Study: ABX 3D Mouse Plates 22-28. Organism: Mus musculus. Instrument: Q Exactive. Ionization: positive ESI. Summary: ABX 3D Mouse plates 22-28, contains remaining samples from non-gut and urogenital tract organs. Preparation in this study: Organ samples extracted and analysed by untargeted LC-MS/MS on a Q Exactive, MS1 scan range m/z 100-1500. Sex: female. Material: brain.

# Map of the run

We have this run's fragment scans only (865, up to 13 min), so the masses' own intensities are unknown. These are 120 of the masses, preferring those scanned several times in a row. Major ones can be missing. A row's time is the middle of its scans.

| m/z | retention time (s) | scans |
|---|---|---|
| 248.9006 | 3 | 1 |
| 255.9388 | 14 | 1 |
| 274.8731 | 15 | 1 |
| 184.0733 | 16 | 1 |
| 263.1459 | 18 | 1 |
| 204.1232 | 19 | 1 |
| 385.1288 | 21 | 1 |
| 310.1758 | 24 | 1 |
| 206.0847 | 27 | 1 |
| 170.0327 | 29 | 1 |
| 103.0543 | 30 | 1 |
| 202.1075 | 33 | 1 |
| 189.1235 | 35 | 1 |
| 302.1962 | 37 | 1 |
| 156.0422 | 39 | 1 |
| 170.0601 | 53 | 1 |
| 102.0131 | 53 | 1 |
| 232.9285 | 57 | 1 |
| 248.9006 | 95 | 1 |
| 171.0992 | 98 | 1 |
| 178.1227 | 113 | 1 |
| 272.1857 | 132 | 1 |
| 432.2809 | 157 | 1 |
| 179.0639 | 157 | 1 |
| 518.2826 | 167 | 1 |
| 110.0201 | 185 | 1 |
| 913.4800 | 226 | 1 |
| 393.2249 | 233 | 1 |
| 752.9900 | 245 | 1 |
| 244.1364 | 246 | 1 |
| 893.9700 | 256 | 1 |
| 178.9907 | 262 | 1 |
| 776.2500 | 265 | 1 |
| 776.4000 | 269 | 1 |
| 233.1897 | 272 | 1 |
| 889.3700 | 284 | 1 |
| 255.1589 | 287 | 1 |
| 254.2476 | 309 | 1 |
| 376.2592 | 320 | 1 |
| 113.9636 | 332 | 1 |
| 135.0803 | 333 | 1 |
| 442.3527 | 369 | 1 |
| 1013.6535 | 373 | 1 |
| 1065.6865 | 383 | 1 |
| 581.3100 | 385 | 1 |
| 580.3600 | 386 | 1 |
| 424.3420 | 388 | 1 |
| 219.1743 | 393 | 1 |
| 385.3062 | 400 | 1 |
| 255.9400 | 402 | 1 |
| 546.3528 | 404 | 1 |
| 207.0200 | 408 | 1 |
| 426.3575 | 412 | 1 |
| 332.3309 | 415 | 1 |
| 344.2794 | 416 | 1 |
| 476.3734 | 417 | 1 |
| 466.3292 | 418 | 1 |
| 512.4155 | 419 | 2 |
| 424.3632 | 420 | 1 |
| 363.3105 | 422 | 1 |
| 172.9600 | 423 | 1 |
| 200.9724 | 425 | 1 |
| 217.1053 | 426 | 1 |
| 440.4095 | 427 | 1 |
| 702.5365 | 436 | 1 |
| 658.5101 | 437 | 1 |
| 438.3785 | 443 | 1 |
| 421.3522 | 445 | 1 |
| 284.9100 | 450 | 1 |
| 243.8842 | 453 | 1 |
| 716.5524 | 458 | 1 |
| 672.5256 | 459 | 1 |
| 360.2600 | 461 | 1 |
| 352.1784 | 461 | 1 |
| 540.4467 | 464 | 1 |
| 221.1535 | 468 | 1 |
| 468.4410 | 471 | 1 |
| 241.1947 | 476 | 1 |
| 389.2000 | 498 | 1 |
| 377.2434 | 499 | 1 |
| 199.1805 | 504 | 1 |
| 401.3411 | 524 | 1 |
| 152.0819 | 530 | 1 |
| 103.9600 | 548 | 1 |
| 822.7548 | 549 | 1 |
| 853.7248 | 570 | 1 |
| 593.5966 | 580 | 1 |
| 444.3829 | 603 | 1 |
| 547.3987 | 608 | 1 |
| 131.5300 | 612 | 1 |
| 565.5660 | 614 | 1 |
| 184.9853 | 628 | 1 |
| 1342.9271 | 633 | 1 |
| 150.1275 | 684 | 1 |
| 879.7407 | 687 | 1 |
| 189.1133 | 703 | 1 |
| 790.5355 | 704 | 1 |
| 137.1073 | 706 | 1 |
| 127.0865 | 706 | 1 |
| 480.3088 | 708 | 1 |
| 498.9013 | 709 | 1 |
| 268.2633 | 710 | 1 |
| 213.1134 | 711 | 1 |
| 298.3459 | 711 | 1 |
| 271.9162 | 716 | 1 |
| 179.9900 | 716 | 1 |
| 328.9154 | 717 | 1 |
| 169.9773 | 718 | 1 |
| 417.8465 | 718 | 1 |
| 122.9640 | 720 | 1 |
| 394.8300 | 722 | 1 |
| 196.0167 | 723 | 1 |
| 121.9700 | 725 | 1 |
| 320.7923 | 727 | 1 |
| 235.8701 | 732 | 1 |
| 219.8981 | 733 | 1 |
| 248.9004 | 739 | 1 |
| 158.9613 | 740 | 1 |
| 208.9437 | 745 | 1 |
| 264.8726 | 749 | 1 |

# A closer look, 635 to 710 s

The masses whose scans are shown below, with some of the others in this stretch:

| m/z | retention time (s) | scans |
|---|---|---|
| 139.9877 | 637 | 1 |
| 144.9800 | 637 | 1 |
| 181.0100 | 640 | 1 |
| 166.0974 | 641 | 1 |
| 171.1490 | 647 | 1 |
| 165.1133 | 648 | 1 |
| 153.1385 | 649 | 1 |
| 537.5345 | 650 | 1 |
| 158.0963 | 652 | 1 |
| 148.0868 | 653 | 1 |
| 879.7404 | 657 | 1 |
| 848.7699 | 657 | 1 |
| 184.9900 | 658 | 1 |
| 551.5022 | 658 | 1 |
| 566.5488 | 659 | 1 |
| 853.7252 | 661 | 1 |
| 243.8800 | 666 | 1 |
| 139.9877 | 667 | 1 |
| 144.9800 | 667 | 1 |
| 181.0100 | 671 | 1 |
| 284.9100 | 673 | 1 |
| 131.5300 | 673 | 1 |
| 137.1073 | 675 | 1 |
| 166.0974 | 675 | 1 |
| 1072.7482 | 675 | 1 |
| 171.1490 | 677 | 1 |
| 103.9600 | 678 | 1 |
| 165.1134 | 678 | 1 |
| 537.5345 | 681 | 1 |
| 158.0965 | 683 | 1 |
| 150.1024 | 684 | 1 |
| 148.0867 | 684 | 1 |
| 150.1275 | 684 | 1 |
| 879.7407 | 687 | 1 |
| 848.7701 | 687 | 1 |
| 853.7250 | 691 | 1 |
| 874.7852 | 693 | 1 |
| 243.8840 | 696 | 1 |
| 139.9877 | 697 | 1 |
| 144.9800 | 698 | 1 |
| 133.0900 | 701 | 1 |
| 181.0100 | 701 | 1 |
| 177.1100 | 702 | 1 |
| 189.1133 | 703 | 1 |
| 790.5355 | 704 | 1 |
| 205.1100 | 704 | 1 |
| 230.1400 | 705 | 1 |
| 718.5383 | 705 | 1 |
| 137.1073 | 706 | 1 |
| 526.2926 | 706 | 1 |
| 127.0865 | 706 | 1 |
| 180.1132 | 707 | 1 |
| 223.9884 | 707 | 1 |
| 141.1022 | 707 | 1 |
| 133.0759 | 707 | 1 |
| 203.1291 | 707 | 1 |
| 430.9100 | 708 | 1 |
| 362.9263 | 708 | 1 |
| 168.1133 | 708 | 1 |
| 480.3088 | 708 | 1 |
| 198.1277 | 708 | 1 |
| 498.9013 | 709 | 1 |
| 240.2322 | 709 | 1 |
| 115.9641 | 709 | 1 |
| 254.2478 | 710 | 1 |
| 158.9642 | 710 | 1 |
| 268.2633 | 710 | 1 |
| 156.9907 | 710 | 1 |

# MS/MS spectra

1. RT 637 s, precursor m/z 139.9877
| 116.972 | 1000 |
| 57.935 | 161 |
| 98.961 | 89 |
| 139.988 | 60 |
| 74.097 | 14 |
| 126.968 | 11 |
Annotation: Likely inorganic or metal-containing ion. Confidence 0.80.

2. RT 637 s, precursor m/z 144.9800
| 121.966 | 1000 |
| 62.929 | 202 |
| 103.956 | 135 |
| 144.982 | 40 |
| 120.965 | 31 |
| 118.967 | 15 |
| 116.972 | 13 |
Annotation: Likely inorganic or metal-containing ion. This scan alone may not settle the call. Confidence 0.78.

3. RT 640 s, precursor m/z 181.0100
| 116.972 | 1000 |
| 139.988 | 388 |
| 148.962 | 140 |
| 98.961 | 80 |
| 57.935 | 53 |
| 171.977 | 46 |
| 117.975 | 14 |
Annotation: Likely inorganic or metal-containing ion. Confidence 0.80.

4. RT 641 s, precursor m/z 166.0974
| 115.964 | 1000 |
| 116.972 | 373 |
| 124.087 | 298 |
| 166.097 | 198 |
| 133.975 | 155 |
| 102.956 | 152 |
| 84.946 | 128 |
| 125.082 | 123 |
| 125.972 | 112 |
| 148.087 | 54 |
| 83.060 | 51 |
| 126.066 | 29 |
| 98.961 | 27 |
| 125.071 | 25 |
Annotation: Ion formula probably C8H12N3O+. This scan alone may not settle the call. Some main peaks are unassigned, so the spectrum may be mixed.

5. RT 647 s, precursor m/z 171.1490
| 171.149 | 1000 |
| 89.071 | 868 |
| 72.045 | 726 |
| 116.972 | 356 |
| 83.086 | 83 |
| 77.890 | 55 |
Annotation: Likely formula C9H18N2O ([M+H]+, ion C9H19N2O+). Confidence 0.96.
Annotated peaks: 72.045 = C3H6NO+ (loss of C6H13N); 83.086 = C6H11+ (loss of C3H8N2O); 89.071 = C3H9N2O+ (loss of C6H10); 171.149 = precursor
Ranked candidates for C9H18N2O [M+H]+: 3-Cyclohexyl-1,1-dimethylurea, CN(C)C(=O)NC1CCCCC1 0.34; not listed 0.66

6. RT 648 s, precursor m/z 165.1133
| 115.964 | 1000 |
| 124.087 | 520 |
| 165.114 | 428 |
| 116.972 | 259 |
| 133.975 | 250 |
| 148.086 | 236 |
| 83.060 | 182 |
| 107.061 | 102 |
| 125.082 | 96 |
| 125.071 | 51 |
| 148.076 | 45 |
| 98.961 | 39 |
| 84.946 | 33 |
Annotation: Ion formula probably C8H13N4+.

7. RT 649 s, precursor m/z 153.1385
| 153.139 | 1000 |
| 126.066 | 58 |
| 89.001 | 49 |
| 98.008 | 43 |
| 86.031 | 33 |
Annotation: Ion formula probably C9H17N2+. This scan alone may not settle the call.

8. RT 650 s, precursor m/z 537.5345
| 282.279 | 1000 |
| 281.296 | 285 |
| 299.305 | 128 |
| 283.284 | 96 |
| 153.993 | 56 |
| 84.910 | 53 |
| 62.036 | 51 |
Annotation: [M+H]+ of C34H68N2O2; a weak lead is N-[2-(hexadecanoylamino)ethyl]hexadecanamide, CCCCCCCCCCCCCCCC(=O)NCCNC(=O)CCCCCCCCCCCCCCC or something close to it. Confidence 0.68. Likely class: Fatty Acyls.
Annotated peaks: 281.296 = C18H37N2+; 282.279 = C18H36NO+; 299.305 = C18H39N2O+

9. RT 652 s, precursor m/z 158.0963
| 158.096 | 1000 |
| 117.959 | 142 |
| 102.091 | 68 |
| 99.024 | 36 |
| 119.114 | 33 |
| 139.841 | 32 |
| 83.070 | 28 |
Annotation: Likely inorganic or metal-containing ion. This scan alone may not settle the call. Confidence 0.77.

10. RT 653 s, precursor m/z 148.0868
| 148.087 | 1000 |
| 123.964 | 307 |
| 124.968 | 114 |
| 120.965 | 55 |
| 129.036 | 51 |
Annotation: Ion formula C8H10N3+; adduct and structure open. This scan alone may not settle the call.

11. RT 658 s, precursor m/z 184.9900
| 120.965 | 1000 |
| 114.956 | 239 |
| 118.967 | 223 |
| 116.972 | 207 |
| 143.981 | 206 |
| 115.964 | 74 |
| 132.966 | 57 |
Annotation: Likely inorganic or metal-containing ion. Confidence 0.80.

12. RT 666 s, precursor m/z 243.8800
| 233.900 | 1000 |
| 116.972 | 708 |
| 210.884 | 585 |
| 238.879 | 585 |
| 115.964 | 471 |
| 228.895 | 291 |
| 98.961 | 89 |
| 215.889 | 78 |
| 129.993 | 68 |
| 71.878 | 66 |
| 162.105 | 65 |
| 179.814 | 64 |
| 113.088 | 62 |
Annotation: Likely inorganic or metal-containing ion. Confidence 0.80.

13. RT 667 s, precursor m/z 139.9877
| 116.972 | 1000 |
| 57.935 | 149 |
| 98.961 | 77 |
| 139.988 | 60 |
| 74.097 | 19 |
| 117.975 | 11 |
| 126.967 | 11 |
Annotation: Likely inorganic or metal-containing ion. Confidence 0.80.

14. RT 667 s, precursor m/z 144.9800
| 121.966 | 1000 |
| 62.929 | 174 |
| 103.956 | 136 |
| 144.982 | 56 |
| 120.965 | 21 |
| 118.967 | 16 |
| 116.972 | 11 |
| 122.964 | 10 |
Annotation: Likely inorganic or metal-containing ion. This scan alone may not settle the call. Confidence 0.78.

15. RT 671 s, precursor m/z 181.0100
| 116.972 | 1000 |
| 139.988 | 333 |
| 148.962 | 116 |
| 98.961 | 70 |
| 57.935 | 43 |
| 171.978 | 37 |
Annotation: Likely inorganic or metal-containing ion. Confidence 0.80.

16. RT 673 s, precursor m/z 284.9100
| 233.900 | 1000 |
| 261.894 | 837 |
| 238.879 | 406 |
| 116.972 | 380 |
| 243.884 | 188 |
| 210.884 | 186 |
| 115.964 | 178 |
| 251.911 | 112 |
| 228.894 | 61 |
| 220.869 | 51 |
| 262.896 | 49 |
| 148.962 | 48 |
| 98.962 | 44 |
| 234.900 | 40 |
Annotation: Likely inorganic or metal-containing ion. Confidence 0.80.

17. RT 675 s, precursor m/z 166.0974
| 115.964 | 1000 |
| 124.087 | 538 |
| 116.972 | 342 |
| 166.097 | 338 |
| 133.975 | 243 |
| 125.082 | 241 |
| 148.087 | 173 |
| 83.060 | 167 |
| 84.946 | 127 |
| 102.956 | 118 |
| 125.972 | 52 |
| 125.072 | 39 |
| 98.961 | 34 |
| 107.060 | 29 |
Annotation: Ion formula C8H12N3O+; adduct and structure open. This scan alone may not settle the call. Some main peaks are unassigned, so the spectrum may be mixed.

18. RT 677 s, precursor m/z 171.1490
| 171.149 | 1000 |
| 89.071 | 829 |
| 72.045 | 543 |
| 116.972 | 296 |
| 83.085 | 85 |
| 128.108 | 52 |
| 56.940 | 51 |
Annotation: [M+H]+ of C9H18N2O; best candidate, uncertain: 3-Cyclohexyl-1,1-dimethylurea, CN(C)C(=O)NC1CCCCC1. Confidence 0.57.
Annotated peaks: 72.045 = C3H6NO+ (loss of C6H13N); 83.085 = C6H11+ (loss of C3H8N2O); 89.071 = C3H9N2O+ (loss of C6H10); 128.108 = C7H14NO+ (loss of C2H5N); 171.149 = precursor
Ranked candidates for C9H18N2O [M+H]+: 3-Cyclohexyl-1,1-dimethylurea, CN(C)C(=O)NC1CCCCC1 0.57; not listed 0.43

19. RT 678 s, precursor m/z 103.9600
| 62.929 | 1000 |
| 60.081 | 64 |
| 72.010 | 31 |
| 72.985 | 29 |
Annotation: Likely inorganic or metal-containing ion. This scan alone may not settle the call. Confidence 0.78.

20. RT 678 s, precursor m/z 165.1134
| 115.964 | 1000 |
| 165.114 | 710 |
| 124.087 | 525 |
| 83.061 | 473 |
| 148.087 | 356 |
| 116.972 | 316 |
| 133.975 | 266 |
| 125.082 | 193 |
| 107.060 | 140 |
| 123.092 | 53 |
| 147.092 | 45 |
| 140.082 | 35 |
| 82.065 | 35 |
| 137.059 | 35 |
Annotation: Ion formula probably C8H13N4+. Confidence 0.88.
Annotated peaks: 83.061 = C4H7N2+ (loss of C4H6N2); 107.060 = C6H7N2+ (loss of C2H6N2); 123.092 = C7H11N2+ (loss of CH2N2); 124.087 = C6H10N3+ (loss of C2H3N); 125.082 = C5H9N4+ (loss of C3H4); 148.087 = C8H10N3+ (loss of NH3); 165.114 = precursor

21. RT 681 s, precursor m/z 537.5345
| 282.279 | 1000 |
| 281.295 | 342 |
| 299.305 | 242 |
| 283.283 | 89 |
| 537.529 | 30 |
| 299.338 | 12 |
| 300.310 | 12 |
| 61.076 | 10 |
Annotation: [M+H]+ of C34H68N2O2; a weak lead is N-[2-(hexadecanoylamino)ethyl]hexadecanamide, CCCCCCCCCCCCCCCC(=O)NCCNC(=O)CCCCCCCCCCCCCCC or something close to it. Confidence 0.68. Likely class: Fatty Acyls.
Annotated peaks: 281.295 = C18H37N2+; 282.279 = C18H36NO+; 299.305 = C18H39N2O+

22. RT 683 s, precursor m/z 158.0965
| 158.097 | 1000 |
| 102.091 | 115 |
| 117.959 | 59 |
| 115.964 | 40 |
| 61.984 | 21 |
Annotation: Likely inorganic or metal-containing ion. This scan alone may not settle the call. Confidence 0.78.

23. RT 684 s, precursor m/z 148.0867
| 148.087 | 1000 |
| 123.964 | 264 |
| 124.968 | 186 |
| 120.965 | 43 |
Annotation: Ion formula C8H10N3+; adduct and structure open. This scan alone may not settle the call.

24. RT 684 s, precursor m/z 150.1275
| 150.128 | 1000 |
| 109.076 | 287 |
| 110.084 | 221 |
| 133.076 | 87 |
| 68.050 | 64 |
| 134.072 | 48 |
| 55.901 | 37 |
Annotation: Ion formula C10H16N+; adduct and structure open.

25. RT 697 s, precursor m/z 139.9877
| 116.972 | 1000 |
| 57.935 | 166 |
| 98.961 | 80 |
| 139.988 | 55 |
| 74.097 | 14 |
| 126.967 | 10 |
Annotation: Likely inorganic or metal-containing ion. Confidence 0.80.

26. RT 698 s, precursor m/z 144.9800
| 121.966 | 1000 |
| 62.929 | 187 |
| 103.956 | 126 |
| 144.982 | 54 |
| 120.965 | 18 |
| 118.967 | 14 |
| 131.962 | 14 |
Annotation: Likely inorganic or metal-containing ion. This scan alone may not settle the call. Confidence 0.78.

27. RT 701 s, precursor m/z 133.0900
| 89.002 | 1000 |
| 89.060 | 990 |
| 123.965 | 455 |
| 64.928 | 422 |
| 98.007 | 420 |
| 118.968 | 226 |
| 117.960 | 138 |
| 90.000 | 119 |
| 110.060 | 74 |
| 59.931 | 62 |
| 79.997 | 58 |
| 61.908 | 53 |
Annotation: Formula: undetermined. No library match.

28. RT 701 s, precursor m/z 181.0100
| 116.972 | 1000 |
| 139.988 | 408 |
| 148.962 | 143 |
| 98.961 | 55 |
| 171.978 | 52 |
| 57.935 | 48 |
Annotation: Likely inorganic or metal-containing ion. Confidence 0.80.

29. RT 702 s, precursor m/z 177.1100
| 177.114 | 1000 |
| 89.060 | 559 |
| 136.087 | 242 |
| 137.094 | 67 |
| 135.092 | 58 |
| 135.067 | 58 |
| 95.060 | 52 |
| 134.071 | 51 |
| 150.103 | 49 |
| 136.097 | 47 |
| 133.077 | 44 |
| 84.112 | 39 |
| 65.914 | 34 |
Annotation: The ion at 89.060 would be the monomer if this is a proton-bound dimer. By mass alone: 136.097 C5H14NO3+, 95.060 C5H7N2+. Formula: undetermined. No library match.

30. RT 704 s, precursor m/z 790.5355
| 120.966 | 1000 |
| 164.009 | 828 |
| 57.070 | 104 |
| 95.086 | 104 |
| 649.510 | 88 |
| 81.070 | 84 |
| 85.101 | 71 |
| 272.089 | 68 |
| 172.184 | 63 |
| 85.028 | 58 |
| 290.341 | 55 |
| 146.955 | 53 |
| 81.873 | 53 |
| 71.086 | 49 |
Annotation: Ion formula probably C43H78NNaO8P+. Confidence 0.58. Likely class: Glycerophospholipids.
Annotated peaks: 57.070 = C4H9+; 71.086 = C5H11+; 81.070 = C6H9+; 85.028 = C4H5O2+; 85.101 = C6H13+; 95.086 = C7H11+; 164.009 = C2H8NNaO4P+

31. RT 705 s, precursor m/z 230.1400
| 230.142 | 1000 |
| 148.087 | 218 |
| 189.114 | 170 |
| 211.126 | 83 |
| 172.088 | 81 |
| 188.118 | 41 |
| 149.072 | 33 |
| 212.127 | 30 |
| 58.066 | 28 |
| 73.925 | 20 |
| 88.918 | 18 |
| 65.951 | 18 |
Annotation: By mass alone: 148.087 C8H10N3+, 58.066 C3H8N+. Formula: undetermined. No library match.

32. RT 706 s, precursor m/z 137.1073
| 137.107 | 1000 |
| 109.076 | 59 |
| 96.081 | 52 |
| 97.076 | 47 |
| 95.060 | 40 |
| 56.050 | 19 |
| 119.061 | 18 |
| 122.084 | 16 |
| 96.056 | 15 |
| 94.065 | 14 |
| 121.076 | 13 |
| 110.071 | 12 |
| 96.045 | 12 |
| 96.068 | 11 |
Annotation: Ion formula C8H13N2+; adduct and structure open. Confidence 0.98.
Annotated peaks: 56.050 = C3H6N+ (loss of C5H7N); 94.065 = C6H8N+ (loss of C2H5N); 95.060 = C5H7N2+ (loss of C3H6); 96.081 = C6H10N+ (loss of C2H3N); 97.076 = C5H9N2+ (loss of C3H4); 109.076 = C6H9N2+ (loss of C2H4); 121.076 = C7H9N2+ (loss of CH4); 122.084 = C7H10N2+•; 137.107 = precursor

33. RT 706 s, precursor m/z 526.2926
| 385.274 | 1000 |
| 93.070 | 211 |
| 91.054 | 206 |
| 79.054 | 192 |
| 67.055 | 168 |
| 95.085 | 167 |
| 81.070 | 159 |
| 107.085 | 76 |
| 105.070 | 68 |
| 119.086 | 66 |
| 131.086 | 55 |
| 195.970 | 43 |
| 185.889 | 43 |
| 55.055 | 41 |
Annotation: Lipid: LPE 22:6 (C27H44NO7P, [M+H]+).
Annotated peaks: 55.055 = C4H7+; 67.055 = C5H7+; 79.054 = C6H7+; 81.070 = C6H9+; 91.054 = C7H7+; 93.070 = C7H9+; 95.085 = C7H11+; 105.070 = C8H9+; 107.085 = C8H11+; 119.086 = C9H11+; 131.086 = C10H11+; 385.274 = C25H37O3+ (loss of C2H8NO4P)

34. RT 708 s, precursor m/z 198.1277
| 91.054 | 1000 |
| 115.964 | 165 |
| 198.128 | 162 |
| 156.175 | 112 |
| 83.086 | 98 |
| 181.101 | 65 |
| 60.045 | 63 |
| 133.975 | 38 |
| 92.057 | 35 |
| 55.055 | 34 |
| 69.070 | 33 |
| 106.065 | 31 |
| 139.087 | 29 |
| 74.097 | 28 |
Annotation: Ion formula C14H16N+; adduct and structure open. Confidence 1.00. Likely class: Benzene and substituted derivatives.
Annotated peaks: 83.086 = C6H11+ (loss of C8H5N); 91.054 = C7H7+ (loss of C7H9N); 181.101 = C14H13+ (loss of NH3); 198.128 = precursor

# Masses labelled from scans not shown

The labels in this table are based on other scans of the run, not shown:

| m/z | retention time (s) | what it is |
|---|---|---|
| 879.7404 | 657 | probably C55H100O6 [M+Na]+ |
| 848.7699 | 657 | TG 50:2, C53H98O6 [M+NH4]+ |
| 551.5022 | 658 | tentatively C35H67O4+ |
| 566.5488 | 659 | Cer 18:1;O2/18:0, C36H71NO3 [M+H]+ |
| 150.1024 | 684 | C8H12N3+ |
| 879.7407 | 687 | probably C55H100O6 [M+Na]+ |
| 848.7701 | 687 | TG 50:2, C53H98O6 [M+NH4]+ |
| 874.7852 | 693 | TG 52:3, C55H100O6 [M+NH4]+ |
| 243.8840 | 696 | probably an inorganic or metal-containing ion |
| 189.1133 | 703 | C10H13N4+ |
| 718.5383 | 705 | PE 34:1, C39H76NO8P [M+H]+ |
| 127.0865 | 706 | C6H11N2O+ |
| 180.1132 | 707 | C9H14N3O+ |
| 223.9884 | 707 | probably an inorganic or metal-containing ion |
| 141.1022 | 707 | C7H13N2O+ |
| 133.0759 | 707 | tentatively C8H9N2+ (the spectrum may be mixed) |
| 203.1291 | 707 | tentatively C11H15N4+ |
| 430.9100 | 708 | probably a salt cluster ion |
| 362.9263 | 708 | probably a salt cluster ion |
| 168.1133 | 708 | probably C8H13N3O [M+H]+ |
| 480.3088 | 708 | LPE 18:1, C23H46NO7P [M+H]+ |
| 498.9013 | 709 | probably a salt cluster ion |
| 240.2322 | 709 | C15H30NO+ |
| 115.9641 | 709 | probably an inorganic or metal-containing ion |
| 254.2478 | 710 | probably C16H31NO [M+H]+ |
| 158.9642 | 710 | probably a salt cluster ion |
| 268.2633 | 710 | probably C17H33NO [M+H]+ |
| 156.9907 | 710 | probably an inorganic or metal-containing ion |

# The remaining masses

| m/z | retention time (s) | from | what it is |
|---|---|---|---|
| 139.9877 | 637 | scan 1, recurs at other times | probably an inorganic or metal-containing ion (perhaps background, or a peak's tail) |
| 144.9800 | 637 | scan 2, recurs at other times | probably an inorganic or metal-containing ion (perhaps background, or a peak's tail) |
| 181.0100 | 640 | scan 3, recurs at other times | probably an inorganic or metal-containing ion (perhaps background, or a peak's tail) |
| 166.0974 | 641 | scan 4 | tentatively C8H12N3O+ (the spectrum may be mixed) |
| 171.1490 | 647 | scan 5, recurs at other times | probably C9H18N2O [M+H]+ (perhaps background, or a peak's tail) |
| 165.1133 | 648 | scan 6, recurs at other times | tentatively C8H13N4+ (perhaps background, or a peak's tail) |
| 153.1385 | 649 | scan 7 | tentatively C9H17N2+ |
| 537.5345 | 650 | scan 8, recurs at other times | tentatively N-[2-(hexadecanoylamino)ethyl]hexadecanamide or an isomer, C34H68N2O2 [M+H]+, usually a lab contaminant (perhaps background, or a peak's tail) |
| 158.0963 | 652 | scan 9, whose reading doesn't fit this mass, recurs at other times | no label (perhaps background, or a peak's tail) |
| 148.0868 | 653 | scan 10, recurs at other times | probably C8H10N3+ (perhaps background, or a peak's tail) |
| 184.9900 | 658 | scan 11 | probably an inorganic or metal-containing ion |
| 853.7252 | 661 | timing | probably [M+Na]+ of the molecule that gives 848.7699 (TG 50:2) |
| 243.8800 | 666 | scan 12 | probably an inorganic or metal-containing ion |
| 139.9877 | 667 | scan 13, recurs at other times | probably an inorganic or metal-containing ion (perhaps background, or a peak's tail) |
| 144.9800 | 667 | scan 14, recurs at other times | probably an inorganic or metal-containing ion (perhaps background, or a peak's tail) |
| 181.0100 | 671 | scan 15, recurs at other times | probably an inorganic or metal-containing ion (perhaps background, or a peak's tail) |
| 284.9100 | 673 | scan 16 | probably an inorganic or metal-containing ion |
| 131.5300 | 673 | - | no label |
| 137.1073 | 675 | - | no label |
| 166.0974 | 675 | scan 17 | probably C8H12N3O+ (the spectrum may be mixed) |
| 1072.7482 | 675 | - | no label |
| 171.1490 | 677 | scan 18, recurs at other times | tentatively 3-Cyclohexyl-1,1-dimethylurea, C9H18N2O [M+H]+ (perhaps background, or a peak's tail) |
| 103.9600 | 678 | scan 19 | probably an inorganic or metal-containing ion |
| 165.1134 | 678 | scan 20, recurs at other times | tentatively C8H13N4+ (perhaps background, or a peak's tail) |
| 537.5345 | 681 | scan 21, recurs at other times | tentatively N-[2-(hexadecanoylamino)ethyl]hexadecanamide or an isomer, C34H68N2O2 [M+H]+, usually a lab contaminant (perhaps background, or a peak's tail) |
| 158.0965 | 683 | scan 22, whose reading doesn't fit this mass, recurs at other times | no label (perhaps background, or a peak's tail) |
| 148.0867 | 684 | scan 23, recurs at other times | probably C8H10N3+ (perhaps background, or a peak's tail) |
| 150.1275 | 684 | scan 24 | probably C10H16N+ |
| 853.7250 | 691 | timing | probably [M+Na]+ of the molecule that gives 848.7701 (TG 50:2) |
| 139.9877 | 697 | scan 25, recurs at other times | probably an inorganic or metal-containing ion (perhaps background, or a peak's tail) |
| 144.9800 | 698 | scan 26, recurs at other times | probably an inorganic or metal-containing ion (perhaps background, or a peak's tail) |
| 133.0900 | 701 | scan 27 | no label |
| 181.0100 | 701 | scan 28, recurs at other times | probably an inorganic or metal-containing ion (perhaps background, or a peak's tail) |
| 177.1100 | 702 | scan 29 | no label |
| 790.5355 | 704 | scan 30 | tentatively C43H78NNaO8P+ |
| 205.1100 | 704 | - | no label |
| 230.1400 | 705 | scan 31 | no label |
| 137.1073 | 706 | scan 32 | C8H13N2+ |
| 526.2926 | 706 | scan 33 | LPE 22:6, C27H44NO7P [M+H]+ |
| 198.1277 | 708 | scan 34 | C14H16N+ |

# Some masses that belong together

- At 657 s, 2 masses probably come from one molecule, TG 50:2 (C53H98O6): 848.7699 [M+NH4]+ and 853.7252 [M+Na]+.
- At 687 s, 2 masses probably come from one molecule, TG 50:2 (C53H98O6): 848.7701 [M+NH4]+ and 853.7250 [M+Na]+.